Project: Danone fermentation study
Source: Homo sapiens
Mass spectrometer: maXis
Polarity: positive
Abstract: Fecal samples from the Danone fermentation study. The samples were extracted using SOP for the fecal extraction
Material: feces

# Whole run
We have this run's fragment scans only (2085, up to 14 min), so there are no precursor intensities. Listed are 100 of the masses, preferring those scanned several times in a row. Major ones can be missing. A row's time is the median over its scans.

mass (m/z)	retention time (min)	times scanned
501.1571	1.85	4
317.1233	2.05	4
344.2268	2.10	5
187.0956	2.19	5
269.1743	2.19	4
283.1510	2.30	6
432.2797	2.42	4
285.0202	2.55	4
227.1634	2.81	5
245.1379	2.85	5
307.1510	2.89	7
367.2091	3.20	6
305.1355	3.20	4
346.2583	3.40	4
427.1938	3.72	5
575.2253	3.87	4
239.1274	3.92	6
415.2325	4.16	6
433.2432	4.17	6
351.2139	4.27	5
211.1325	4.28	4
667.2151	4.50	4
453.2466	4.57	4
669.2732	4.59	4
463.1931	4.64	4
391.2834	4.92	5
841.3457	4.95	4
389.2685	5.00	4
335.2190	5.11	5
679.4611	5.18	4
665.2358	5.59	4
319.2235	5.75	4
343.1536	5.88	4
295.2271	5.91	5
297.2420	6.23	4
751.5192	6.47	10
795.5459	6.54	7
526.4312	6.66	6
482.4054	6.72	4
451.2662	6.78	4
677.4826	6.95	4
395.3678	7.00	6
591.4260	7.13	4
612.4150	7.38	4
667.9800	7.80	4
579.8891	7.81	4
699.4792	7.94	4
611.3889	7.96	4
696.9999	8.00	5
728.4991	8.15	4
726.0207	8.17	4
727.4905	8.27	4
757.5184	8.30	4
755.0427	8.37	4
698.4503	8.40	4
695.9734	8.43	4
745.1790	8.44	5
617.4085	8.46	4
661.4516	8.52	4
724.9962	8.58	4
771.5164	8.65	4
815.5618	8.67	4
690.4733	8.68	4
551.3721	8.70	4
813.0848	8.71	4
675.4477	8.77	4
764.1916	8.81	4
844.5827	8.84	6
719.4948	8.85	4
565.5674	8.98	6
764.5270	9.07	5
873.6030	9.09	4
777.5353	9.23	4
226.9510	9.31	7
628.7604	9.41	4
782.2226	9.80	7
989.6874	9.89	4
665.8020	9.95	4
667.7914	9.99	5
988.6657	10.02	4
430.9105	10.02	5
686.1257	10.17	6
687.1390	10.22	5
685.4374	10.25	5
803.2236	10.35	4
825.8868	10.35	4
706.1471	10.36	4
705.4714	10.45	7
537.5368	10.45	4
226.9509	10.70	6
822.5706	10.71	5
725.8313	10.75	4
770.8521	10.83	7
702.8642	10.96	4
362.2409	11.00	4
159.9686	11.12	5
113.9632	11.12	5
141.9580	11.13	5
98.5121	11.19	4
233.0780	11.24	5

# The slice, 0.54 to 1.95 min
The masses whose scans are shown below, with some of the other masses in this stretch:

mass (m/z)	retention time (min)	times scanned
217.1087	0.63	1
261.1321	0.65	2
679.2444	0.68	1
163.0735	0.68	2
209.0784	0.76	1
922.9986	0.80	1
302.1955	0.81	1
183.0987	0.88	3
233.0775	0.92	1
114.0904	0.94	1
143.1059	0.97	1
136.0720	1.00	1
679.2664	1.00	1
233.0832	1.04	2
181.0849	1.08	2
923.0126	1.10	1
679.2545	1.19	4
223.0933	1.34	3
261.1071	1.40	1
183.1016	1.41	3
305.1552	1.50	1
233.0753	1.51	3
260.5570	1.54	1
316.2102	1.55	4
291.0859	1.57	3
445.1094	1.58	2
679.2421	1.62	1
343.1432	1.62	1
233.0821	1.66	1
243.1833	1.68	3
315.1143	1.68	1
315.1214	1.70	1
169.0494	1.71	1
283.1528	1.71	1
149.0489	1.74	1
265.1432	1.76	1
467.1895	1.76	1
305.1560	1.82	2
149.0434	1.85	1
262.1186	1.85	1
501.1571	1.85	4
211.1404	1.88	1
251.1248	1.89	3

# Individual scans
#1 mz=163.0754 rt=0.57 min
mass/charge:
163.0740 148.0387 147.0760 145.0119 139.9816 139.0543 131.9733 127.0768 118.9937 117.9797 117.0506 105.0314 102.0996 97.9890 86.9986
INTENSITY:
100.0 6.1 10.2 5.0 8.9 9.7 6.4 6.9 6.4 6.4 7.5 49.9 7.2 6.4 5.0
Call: Best ion formula, uncertain: C10H11O2+.

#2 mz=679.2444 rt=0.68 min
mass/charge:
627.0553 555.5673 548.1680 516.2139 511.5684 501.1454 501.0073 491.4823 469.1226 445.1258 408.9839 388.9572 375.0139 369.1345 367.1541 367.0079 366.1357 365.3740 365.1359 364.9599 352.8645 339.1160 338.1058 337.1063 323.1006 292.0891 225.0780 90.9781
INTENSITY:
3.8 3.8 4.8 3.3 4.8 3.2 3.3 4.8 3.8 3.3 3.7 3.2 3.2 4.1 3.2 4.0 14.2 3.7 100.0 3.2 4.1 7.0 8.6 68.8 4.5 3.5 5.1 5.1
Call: Best ion formula, uncertain: C35H35N8O5S+. This scan alone may not settle the call. (p = 0.65).
Ranked candidates for C35H34N8O5S [M+H]+:
- [C-]#[N+]C(=Cc1cc2c(s1)-c1ccc(N(C)CCOC(=O)NCc3ccc(COc4nc(N)nc5nc[nH]c45)cc3)cc1C2(C)C)C(=O)OC, p=0.19
- COC(=O)C(C#N)=Cc1cc2c(s1)-c1ccc(N(C)CCOC(=O)NCc3ccc(COc4nc(N)nc5nc[nH]c45)cc3)cc1C2(C)C, p=0.08
- not listed, p=0.73

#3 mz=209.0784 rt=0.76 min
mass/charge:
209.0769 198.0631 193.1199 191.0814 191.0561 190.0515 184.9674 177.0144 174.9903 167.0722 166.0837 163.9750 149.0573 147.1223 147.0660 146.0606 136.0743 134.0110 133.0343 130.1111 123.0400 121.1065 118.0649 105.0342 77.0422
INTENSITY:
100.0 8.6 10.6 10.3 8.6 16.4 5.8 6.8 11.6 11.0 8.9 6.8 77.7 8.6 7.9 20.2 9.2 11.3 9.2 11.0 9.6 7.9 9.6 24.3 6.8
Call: Best ion formula, uncertain: C9H14NaO4+.

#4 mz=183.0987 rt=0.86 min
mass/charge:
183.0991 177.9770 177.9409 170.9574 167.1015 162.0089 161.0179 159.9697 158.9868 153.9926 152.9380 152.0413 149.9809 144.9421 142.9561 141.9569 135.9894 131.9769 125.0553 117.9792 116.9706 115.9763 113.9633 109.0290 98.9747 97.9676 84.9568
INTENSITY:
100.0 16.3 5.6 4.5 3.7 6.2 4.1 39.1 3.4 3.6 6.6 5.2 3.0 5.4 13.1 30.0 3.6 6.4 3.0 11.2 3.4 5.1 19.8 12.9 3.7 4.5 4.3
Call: Reads as inorganic or metal-containing ion. This scan alone may not settle the call. (p = 0.78)

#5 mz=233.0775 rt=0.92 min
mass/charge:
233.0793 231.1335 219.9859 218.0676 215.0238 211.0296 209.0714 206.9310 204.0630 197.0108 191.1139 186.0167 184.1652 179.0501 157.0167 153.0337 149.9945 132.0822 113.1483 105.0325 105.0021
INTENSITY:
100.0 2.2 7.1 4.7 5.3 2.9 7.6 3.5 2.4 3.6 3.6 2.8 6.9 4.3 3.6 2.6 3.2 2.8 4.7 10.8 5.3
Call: Best ion formula, uncertain: C11H14NaO4+. This ion alone may not settle the call.

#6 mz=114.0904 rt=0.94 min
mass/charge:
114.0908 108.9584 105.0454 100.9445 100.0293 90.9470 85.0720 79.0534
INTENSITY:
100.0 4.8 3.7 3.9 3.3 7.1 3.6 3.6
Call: Best ion formula, uncertain: C6H12NO+.

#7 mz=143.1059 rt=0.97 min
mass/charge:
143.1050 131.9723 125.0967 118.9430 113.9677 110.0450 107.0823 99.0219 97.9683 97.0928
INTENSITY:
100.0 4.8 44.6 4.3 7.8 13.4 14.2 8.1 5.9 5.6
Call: Ion formula C8H15O2+; adduct and structure open. This scan alone may not settle the call.

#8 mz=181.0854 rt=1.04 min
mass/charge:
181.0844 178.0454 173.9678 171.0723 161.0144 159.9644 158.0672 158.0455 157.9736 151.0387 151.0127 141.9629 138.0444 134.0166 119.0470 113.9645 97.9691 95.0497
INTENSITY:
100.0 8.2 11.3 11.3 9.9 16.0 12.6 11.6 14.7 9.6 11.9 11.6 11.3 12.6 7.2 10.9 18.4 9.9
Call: Best ion formula, uncertain: C10H13O3+. This scan alone may not settle the call. Much of the strong signal is not assigned to this ion.

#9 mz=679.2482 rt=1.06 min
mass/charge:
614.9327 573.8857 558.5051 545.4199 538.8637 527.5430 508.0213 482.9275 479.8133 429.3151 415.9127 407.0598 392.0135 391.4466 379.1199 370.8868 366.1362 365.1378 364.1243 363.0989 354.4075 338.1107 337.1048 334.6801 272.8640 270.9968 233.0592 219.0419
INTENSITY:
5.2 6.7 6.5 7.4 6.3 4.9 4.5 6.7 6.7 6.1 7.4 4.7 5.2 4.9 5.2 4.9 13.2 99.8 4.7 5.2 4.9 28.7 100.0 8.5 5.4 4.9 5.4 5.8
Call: Best ion formula, uncertain: C35H35N8O5S+. This scan alone may not settle the call. (p = 0.69).
Ranked candidates for C35H34N8O5S [M+H]+:
- [C-]#[N+]C(=Cc1cc2c(s1)-c1ccc(N(C)CCOC(=O)NCc3ccc(COc4nc(N)nc5nc[nH]c45)cc3)cc1C2(C)C)C(=O)OC, p=0.19
- COC(=O)C(C#N)=Cc1cc2c(s1)-c1ccc(N(C)CCOC(=O)NCc3ccc(COc4nc(N)nc5nc[nH]c45)cc3)cc1C2(C)C, p=0.10
- not listed, p=0.71

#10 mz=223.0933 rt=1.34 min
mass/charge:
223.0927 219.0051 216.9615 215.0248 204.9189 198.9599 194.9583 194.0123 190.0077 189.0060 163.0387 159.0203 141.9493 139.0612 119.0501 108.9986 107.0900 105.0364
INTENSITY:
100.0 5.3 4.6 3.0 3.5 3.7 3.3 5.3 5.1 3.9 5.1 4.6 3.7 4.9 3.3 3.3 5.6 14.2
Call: Best ion formula, uncertain: C10H16NaO4+. This scan alone may not settle the call.

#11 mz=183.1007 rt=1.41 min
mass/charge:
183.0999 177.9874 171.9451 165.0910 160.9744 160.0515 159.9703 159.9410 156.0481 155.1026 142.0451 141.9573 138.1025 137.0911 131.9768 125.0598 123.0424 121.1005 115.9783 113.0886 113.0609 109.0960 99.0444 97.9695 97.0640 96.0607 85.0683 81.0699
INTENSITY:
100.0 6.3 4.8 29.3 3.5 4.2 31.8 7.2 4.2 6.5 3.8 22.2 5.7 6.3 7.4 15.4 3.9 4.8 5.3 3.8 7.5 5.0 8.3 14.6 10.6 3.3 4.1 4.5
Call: Best ion formula, uncertain: C10H15O3+.

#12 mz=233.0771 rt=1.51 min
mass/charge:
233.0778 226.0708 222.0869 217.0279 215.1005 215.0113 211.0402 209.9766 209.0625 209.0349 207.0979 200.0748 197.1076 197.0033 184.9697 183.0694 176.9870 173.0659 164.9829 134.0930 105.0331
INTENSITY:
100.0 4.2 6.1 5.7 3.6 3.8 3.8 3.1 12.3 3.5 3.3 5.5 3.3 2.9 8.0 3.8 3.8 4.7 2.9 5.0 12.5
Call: Best ion formula, uncertain: C11H14NaO4+. This ion alone may not settle the call.

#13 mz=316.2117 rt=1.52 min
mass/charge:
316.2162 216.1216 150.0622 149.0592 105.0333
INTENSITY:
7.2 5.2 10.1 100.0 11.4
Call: Ion formula C16H30NO5+; adduct and structure open. This scan alone may not settle the call. (p = 0.94).
Peaks:
- 216.1216 = C10H18NO4+
- 149.0592 = C9H9O2+
- 105.0333 = C7H5O+

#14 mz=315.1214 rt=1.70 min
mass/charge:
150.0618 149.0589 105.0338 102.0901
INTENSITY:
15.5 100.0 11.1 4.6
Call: [M+H]+ of C18H18O5, probably Diethylene glycol dibenzoate, O=C(OCCOCCOC(=O)c1ccccc1)c1ccccc1. This scan alone may not settle the call. (p = 0.81).
Peaks:
- 149.0589 = C9H9O2+
- 105.0338 = C7H5O+ benzoyl
Ranked candidates for C18H18O5 [M+H]+:
- Diethylene glycol dibenzoate, O=C(OCCOCCOC(=O)c1ccccc1)c1ccccc1, p=0.81
- not listed, p=0.19

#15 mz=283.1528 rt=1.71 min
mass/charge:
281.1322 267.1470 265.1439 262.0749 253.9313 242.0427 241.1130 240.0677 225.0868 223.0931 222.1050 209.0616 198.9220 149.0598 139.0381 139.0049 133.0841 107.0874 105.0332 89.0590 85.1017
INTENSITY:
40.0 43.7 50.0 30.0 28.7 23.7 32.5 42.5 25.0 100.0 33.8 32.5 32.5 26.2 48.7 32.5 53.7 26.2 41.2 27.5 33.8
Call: Low-mass fragments fit 89.0590 C4H9O2+, 85.1017 C6H13+. Possible markers: 89.0590 (polyethylene glycol unit). No confident formula. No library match.

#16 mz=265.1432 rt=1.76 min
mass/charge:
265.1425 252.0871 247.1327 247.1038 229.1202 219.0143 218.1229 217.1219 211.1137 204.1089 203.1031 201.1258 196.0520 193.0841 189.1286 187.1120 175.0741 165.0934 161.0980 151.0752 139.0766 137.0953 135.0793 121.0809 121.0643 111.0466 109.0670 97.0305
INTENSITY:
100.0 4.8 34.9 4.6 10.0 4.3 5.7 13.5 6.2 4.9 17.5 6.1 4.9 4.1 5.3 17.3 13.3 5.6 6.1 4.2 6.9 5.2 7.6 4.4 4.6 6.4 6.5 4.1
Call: Likely formula C15H20O4 ([M+H]+, ion C15H21O4+).

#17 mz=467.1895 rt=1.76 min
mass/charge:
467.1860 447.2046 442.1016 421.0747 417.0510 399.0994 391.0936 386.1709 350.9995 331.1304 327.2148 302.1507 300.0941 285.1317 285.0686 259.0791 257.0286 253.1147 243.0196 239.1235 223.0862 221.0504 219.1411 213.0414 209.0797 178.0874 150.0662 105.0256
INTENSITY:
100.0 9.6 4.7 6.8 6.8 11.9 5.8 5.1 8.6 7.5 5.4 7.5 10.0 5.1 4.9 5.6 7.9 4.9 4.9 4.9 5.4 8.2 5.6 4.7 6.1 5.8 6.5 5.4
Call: Best ion formula, uncertain: C21H32NaO10+. This scan alone may not settle the call.

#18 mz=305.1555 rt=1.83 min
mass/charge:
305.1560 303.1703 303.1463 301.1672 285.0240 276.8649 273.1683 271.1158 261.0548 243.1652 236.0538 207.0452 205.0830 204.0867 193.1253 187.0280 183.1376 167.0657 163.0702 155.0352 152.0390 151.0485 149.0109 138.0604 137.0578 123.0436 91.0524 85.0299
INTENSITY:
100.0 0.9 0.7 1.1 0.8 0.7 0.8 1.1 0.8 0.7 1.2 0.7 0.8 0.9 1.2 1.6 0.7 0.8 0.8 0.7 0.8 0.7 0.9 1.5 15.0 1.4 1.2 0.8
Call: Likely Hexaethylene glycol, OCCOCCOCCOCCOCCOCCO or a close isomer (C12H26O7, [M+Na]+). This ion alone may not settle the call. (p = 0.70).
Peaks:
- 305.1560 = C12H26NaO7+ (precursor)
- 183.1376 = C11H19O2+
- 123.0436 = C7H7O2+

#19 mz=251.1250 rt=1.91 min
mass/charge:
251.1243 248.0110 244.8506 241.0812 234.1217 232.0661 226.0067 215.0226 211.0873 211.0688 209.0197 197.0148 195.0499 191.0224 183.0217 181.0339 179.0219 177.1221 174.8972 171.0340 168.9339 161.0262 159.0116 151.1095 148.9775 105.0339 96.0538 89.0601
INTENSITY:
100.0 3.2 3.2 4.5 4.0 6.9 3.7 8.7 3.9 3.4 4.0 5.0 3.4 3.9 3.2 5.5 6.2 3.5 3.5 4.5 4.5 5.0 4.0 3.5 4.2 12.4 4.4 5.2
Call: Best ion formula, uncertain: C12H20NaO4+. This scan alone may not settle the call.

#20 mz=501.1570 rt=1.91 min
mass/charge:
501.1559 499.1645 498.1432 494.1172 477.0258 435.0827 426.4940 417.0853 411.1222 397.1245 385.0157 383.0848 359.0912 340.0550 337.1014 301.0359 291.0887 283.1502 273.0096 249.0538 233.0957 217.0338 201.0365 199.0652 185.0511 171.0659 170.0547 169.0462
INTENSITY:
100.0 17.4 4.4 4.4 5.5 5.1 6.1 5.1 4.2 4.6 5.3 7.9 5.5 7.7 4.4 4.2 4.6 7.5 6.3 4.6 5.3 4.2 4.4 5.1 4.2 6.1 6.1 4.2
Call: Best ion formula, uncertain: C20H30NaO13+. This scan alone may not settle the call.

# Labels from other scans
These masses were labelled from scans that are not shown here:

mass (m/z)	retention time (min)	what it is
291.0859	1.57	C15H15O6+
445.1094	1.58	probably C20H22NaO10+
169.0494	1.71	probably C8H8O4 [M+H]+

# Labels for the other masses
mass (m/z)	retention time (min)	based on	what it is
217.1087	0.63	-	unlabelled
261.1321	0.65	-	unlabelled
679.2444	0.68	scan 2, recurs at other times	tentatively C35H35N8O5S+ (perhaps background, or a peak's tail)
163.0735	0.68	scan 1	tentatively C10H11O2+
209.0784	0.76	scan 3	tentatively C9H14NaO4+
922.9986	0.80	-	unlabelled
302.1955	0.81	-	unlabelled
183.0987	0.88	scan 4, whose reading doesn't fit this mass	unlabelled
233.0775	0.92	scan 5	tentatively C11H14NaO4+
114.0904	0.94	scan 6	tentatively C6H12NO+
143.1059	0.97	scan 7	probably C8H15O2+
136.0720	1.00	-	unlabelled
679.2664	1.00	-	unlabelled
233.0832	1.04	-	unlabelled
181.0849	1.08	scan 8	tentatively C10H13O3+ (the spectrum may be mixed)
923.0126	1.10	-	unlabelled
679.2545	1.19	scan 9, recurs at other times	tentatively C35H35N8O5S+ (perhaps background, or a peak's tail)
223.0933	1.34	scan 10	tentatively C10H16NaO4+
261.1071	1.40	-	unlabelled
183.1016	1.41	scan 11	tentatively C10H15O3+
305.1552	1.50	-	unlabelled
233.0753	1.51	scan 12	tentatively C11H14NaO4+
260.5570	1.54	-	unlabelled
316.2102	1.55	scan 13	probably C16H30NO5+
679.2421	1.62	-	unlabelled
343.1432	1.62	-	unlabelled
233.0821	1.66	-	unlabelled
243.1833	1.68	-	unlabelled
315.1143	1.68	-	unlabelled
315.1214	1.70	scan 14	likely Diethylene glycol dibenzoate, C18H18O5 [M+H]+, usually a lab contaminant
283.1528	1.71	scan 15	unlabelled
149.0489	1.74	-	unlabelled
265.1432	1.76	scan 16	probably C15H20O4 [M+H]+
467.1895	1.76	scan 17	tentatively C21H32NaO10+
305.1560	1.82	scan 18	likely Hexaethylene glycol or an isomer, C12H26O7 [M+Na]+, usually a lab contaminant
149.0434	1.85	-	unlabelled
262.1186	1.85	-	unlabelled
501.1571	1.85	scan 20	tentatively C20H30NaO13+
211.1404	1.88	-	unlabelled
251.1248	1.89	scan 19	tentatively C12H20NaO4+